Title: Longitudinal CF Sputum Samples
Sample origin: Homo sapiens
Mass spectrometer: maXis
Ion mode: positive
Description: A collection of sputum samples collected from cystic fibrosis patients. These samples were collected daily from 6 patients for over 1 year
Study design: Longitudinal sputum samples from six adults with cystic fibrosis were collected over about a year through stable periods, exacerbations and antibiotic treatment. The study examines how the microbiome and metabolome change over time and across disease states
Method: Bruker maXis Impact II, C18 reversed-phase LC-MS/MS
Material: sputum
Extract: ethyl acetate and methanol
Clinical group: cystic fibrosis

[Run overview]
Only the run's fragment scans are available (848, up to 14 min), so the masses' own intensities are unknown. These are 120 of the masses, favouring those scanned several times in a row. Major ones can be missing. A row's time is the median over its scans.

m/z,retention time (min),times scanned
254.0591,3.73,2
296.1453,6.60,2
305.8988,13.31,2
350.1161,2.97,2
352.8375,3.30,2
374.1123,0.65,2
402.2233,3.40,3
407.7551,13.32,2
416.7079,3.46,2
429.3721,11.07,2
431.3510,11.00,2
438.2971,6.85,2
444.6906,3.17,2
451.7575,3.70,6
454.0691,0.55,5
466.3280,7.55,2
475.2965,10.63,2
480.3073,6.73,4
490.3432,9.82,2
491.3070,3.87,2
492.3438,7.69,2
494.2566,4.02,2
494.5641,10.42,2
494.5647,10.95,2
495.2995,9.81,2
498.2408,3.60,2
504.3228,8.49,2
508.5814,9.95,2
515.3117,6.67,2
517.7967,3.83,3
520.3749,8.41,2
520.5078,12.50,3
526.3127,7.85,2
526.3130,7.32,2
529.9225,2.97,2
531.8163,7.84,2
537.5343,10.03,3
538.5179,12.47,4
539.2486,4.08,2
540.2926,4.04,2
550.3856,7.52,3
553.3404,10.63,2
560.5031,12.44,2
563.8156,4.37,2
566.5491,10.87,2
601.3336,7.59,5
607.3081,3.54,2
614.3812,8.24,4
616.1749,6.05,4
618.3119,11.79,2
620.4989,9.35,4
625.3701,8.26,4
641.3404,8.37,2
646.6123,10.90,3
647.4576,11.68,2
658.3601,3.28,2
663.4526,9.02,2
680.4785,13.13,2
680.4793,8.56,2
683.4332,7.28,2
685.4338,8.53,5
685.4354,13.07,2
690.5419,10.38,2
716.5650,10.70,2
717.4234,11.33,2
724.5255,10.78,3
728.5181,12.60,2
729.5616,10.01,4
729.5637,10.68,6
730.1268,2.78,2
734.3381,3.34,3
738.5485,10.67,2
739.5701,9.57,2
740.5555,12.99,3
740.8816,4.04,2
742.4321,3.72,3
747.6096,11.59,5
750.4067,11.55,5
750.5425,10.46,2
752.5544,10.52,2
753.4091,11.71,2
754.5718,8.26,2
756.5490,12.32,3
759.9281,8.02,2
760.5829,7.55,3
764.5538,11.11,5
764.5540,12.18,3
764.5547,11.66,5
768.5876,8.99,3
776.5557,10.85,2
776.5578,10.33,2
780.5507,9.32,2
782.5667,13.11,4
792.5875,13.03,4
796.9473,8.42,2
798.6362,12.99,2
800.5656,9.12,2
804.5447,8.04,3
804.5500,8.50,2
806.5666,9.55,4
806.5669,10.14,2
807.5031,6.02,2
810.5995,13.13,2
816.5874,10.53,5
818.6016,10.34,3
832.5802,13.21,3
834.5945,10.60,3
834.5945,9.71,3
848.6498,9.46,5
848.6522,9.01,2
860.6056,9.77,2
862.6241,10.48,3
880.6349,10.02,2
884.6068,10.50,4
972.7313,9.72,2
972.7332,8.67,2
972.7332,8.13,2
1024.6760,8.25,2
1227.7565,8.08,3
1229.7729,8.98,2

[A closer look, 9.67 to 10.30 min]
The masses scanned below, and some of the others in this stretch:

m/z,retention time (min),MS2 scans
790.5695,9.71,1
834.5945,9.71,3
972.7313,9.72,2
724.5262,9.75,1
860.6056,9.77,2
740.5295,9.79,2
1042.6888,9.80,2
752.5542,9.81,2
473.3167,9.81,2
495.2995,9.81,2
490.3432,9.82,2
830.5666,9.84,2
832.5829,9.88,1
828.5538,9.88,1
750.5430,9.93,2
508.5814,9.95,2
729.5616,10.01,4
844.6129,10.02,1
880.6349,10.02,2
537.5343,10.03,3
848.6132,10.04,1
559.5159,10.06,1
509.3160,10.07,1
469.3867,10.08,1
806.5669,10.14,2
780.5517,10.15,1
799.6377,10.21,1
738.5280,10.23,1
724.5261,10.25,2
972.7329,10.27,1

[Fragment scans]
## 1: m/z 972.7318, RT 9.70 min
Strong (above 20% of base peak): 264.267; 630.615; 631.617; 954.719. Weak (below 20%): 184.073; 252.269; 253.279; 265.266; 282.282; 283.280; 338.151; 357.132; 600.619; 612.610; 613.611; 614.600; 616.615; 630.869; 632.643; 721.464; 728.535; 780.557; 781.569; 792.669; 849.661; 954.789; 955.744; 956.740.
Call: Ion C54H102NO13+, likely [M+H]+ of C54H101NO13; structure open. Estimated probability 0.94.
Peaks:
- 954.719: C54H100NO12+ (H2O lost)
- 792.669: C48H90NO7+
- 630.615: C42H80NO2+
- 613.611: C39H81O4+
- 612.610: C42H78NO+
- 264.267: C18H34N+
- 252.269: C17H34N+

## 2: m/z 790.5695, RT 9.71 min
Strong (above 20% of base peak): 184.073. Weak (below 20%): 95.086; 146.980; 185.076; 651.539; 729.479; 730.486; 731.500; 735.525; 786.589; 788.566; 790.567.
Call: A weak lead: PC O-38:7, C46H80NO7P, [M+H]+. This scan alone may not settle the call. Estimated probability 0.66.

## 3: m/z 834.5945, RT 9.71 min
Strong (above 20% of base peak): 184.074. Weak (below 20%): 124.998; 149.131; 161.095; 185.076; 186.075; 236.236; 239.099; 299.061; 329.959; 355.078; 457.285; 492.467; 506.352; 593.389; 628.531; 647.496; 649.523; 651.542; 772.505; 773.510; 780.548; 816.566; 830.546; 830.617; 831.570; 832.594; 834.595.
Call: Level 3: PC 40:6 | C48H84NO8P | [M+H]+. Sum composition; the individual chains are not resolved.
Peaks:
- 834.595: C48H85NO8P+ precursor
- 780.548: C44H79NO8P+ (C4H6 lost)
- 649.523: C43H69O4+
- 647.496: C36H72O7P+
- 628.531: C40H70NO4+
- 236.236: C16H30N+
- 161.095: C11H13O+
- 149.131: C11H17+
- 124.998: C2H6O4P+

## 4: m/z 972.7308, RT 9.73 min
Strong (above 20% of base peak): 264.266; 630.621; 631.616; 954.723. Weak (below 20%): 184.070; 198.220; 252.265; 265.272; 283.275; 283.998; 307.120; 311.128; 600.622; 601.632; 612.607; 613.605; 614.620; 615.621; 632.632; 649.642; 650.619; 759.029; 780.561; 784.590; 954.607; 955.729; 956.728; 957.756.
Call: Ion C54H102NO13+, likely [M+H]+ of C54H101NO13; structure open. Estimated probability 0.96. Likely class: Sphingolipids.
Peaks:
- 954.723: C54H100NO12+ (H2O lost)
- 632.632: C42H82NO2+
- 630.621: C42H80NO2+
- 614.620: C42H80NO+
- 612.607: C42H78NO+
- 264.266: C18H34N+

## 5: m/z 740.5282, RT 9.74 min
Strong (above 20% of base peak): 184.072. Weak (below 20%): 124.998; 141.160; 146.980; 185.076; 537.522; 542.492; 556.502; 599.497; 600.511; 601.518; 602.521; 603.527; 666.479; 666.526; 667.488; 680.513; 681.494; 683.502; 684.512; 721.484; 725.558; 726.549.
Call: Tentative composition C41H75NO8P+. Estimated probability 0.72. Likely class: Glycerophospholipids.
Peaks:
- 683.502: C39H72O7P+ (C2H3NO lost)
- 601.518: C39H69O4+
- 542.492: C36H64NO2+

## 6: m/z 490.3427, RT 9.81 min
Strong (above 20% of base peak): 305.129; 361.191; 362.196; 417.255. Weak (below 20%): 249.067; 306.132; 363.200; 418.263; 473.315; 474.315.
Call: Tentative composition C29H49NO3P+. Estimated probability 0.77. Likely class: Benzene and substituted derivatives. This scan alone may not settle the call.
Ranked candidates for C29H45O3P [M+NH4]+:
- 0.29 bis(2,4-ditert-butylphenyl) methyl phosphite, COP(Oc1ccc(C(C)(C)C)cc1C(C)(C)C)Oc1ccc(C(C)(C)C)cc1C(C)(C)C
- 0.08 CC(C)(C)c1ccc(OP(C)(=O)Oc2ccc(C(C)(C)C)cc2C(C)(C)C)c(C(C)(C)C)c1
- 0.63 none of these
Peaks:
- 473.315: C29H46O3P+ (NH3 lost)
- 417.255: C25H38O3P+ (C4H11N lost)
- 361.191: C21H30O3P+
- 305.129: C17H22O3P+

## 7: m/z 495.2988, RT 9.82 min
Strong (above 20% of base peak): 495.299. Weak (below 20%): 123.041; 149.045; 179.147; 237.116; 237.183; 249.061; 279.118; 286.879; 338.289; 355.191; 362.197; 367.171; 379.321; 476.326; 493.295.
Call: Composition C29H45NaO3P+; not identified further. This ion alone may not settle the call.

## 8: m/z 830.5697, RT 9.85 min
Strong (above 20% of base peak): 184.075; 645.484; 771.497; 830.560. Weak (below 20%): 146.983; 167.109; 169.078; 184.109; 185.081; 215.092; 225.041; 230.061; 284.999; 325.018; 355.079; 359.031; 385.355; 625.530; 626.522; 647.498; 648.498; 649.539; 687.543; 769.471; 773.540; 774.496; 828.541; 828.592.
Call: Tentative composition C48H81NO8P+. Estimated probability 0.75. Likely class: Glycerophospholipids.
Peaks:
- 830.560: C48H81NO8P+ precursor
- 773.540: C46H78O7P+ (C2H3NO lost)
- 771.497: C45H72O8P+ (C3H9N lost)
- 687.543: C43H76O4P+
- 215.092: C10H15O5+
- 184.109: C6H19NO3P+
- 146.983: C4H4O4P+

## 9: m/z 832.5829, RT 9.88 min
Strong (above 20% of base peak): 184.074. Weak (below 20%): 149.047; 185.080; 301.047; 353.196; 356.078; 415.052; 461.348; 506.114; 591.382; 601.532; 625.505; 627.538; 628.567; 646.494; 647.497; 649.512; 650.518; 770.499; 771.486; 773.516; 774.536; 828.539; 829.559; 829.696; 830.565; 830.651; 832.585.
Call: Likely the lipid PC 40:7 (C48H82NO8P, [M+H]+). Estimated probability 0.75.
Peaks:
- 832.585: C48H83NO8P+ precursor
- 773.516: C45H74O8P+ (C3H9N lost)
- 646.494: C39H69NO4P+
- 627.538: C41H71O4+
- 591.382: C34H56O6P+

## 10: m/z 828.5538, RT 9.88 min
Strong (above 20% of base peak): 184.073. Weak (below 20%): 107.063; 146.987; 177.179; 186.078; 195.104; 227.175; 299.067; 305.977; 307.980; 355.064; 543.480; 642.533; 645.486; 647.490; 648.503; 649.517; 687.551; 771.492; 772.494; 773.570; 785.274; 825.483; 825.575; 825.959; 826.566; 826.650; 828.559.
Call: Tentative composition C48H79NO8P+. Estimated probability 0.75.
Peaks:
- 828.559: C48H79NO8P+ precursor
- 772.494: C44H71NO8P+ (C4H8 lost)
- 771.492: C45H72O8P+ (C3H7N lost)

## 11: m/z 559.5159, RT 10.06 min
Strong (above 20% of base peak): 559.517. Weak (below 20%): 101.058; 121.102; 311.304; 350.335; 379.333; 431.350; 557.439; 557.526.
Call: Composition C34H68N2NaO2+; not identified further. This ion alone may not settle the call.

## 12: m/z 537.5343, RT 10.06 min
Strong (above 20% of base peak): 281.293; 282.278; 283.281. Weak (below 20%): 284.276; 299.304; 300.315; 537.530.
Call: Tentatively N-[2-(hexadecanoylamino)ethyl]hexadecanamide, CCCCCCCCCCCCCCCC(=O)NCCNC(=O)CCCCCCCCCCCCCCC or a related isomer (C34H68N2O2, [M+H]+). Estimated probability 0.68. Likely class: Fatty Acyls.
Peaks:
- 537.530: C34H69N2O2+ precursor
- 299.304: C18H39N2O+
- 282.278: C18H36NO+
- 281.293: C18H37N2+

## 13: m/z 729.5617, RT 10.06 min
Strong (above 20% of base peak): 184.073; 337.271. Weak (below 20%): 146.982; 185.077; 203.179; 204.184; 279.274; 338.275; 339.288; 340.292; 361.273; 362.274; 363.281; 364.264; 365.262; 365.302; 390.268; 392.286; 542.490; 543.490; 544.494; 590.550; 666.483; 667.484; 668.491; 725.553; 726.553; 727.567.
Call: Tentative composition C41H79NO7P+. What was isolated is the M+1 isotope of that ion. Estimated probability 0.75.

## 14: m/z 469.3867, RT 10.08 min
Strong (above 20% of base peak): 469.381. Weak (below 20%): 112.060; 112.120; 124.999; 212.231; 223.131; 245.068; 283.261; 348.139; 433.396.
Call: Tentative composition C26H54NaO5+. This ion alone may not settle the call.

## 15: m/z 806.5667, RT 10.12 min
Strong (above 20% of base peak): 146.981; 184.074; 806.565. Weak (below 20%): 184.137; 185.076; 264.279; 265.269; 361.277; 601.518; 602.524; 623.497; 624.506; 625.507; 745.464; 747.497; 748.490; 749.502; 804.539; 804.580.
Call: Ion C46H81NO8P+, likely [M+H]+ of C46H80NO8P; structure open. Estimated probability 0.92.
Peaks:
- 806.565: C46H81NO8P+ precursor
- 748.490: C42H71NO8P+ (C4H10 lost)
- 747.497: C43H72O8P+ (C3H9N lost)
- 601.518: C39H69O4+

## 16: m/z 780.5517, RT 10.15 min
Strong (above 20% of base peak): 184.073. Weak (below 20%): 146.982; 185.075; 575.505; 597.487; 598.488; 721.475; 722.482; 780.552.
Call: Tentative composition C42H80NNaO8P+. Estimated probability 0.62. Likely class: Glycerophospholipids.
Peaks:
- 721.475: C39H71NaO8P+ (C3H9N lost)

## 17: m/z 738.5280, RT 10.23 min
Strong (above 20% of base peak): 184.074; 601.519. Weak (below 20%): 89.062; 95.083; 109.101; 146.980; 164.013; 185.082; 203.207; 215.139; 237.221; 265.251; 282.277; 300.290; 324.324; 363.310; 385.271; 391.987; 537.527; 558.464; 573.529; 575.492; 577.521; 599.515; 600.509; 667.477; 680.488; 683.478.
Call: Formula candidates: C45H72NO7+ 0.10. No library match.

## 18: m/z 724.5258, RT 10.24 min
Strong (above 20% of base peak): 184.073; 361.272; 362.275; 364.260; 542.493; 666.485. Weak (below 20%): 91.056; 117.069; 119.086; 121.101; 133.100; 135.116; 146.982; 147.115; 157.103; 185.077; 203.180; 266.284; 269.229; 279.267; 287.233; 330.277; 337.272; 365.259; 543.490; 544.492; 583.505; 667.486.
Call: Composition C41H75NO7P+; not identified further. Estimated probability 0.99. Likely class: Glycerophospholipids.
Peaks:
- 666.485: C38H69NO6P+ (C3H6O lost)
- 583.505: C39H67O3+
- 542.493: C36H64NO2+
- 361.272: C23H37O3+
- 337.272: C21H37O3+
- 279.267: C19H35O+
- 266.284: C18H36N+
- 203.180: C15H23+
- 147.115: C11H15+
- 133.100: C10H13+
- 121.101: C9H13+
- 119.086: C9H11+

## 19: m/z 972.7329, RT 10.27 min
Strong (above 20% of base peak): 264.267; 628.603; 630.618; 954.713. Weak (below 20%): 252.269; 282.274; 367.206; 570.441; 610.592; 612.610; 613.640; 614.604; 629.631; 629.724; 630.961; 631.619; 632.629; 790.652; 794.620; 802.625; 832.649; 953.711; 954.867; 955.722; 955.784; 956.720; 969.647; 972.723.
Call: Likely the lipid Hex2Cer 42:2;O2 (C54H101NO13, [M+H]+). Estimated probability 0.88.
Peaks:
- 972.723: C54H102NO13+ precursor
- 954.713: C54H100NO12+ (H2O lost)
- 832.649: C46H90NO11+
- 790.652: C48H88NO7+
- 632.629: C42H82NO2+
- 630.618: C42H80NO2+
- 628.603: C42H78NO2+
- 614.604: C38H80NO4+
- 612.610: C42H78NO+
- 610.592: C42H76NO+
- 367.206: C27H27O+
- 264.267: C18H34N+
- 252.269: C17H34N+

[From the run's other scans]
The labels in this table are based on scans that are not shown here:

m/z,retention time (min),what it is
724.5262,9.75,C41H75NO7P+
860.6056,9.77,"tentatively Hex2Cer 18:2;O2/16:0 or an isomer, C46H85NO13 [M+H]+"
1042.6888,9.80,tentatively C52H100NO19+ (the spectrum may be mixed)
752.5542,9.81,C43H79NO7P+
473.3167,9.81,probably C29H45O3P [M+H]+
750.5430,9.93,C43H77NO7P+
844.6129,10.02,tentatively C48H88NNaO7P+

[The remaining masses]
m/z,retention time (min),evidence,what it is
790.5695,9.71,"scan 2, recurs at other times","tentatively PC O-38:7, C46H80NO7P [M+H]+ (perhaps background, or a peak's tail)"
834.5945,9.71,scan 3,"PC 40:6, C48H84NO8P [M+H]+"
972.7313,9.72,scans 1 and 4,probably C54H101NO13 [M+H]+
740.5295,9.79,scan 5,tentatively C41H75NO8P+
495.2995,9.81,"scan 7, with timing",probably [M+Na]+ of the molecule that gives 473.3167 (C29H45O3P)
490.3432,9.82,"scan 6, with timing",probably [M+NH4]+ of the molecule that gives 473.3167 (C29H45O3P)
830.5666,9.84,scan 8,tentatively C48H81NO8P+
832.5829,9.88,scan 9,"likely PC 40:7, C48H82NO8P [M+H]+"
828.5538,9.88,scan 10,tentatively C48H79NO8P+
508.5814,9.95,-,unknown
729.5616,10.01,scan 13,perhaps an isotope peak of C41H79NO7P+
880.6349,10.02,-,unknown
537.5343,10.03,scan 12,"tentatively N-[2-(hexadecanoylamino)ethyl]hexadecanamide or an isomer, C34H68N2O2 [M+H]+, usually a lab contaminant"
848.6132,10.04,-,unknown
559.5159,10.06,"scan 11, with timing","probably [M+Na]+ of the molecule that gives 537.5343 (tentatively N-[2-(hexadecanoylamino)ethyl]hexadecanamide or an isomer), usually a lab contaminant"
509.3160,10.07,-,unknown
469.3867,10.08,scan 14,tentatively C26H54NaO5+
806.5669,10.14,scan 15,probably C46H80NO8P [M+H]+
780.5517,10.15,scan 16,tentatively C42H80NNaO8P+
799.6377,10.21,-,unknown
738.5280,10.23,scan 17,unknown
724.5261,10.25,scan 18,C41H75NO7P+
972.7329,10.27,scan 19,"likely Hex2Cer 42:2;O2, C54H101NO13 [M+H]+"

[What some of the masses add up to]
- At 9.81 min, 3 masses probably come from one molecule, C29H45O3P: 473.3167 [M+H]+, 495.2995 [M+Na]+ and 490.3432 [M+NH4]+.
- At 10.03 min, 2 masses probably come from one molecule, tentatively N-[2-(hexadecanoylamino)ethyl]hexadecanamide or an isomer (C34H68N2O2), usually a lab contaminant: 537.5343 [M+H]+ and 559.5159 [M+Na]+.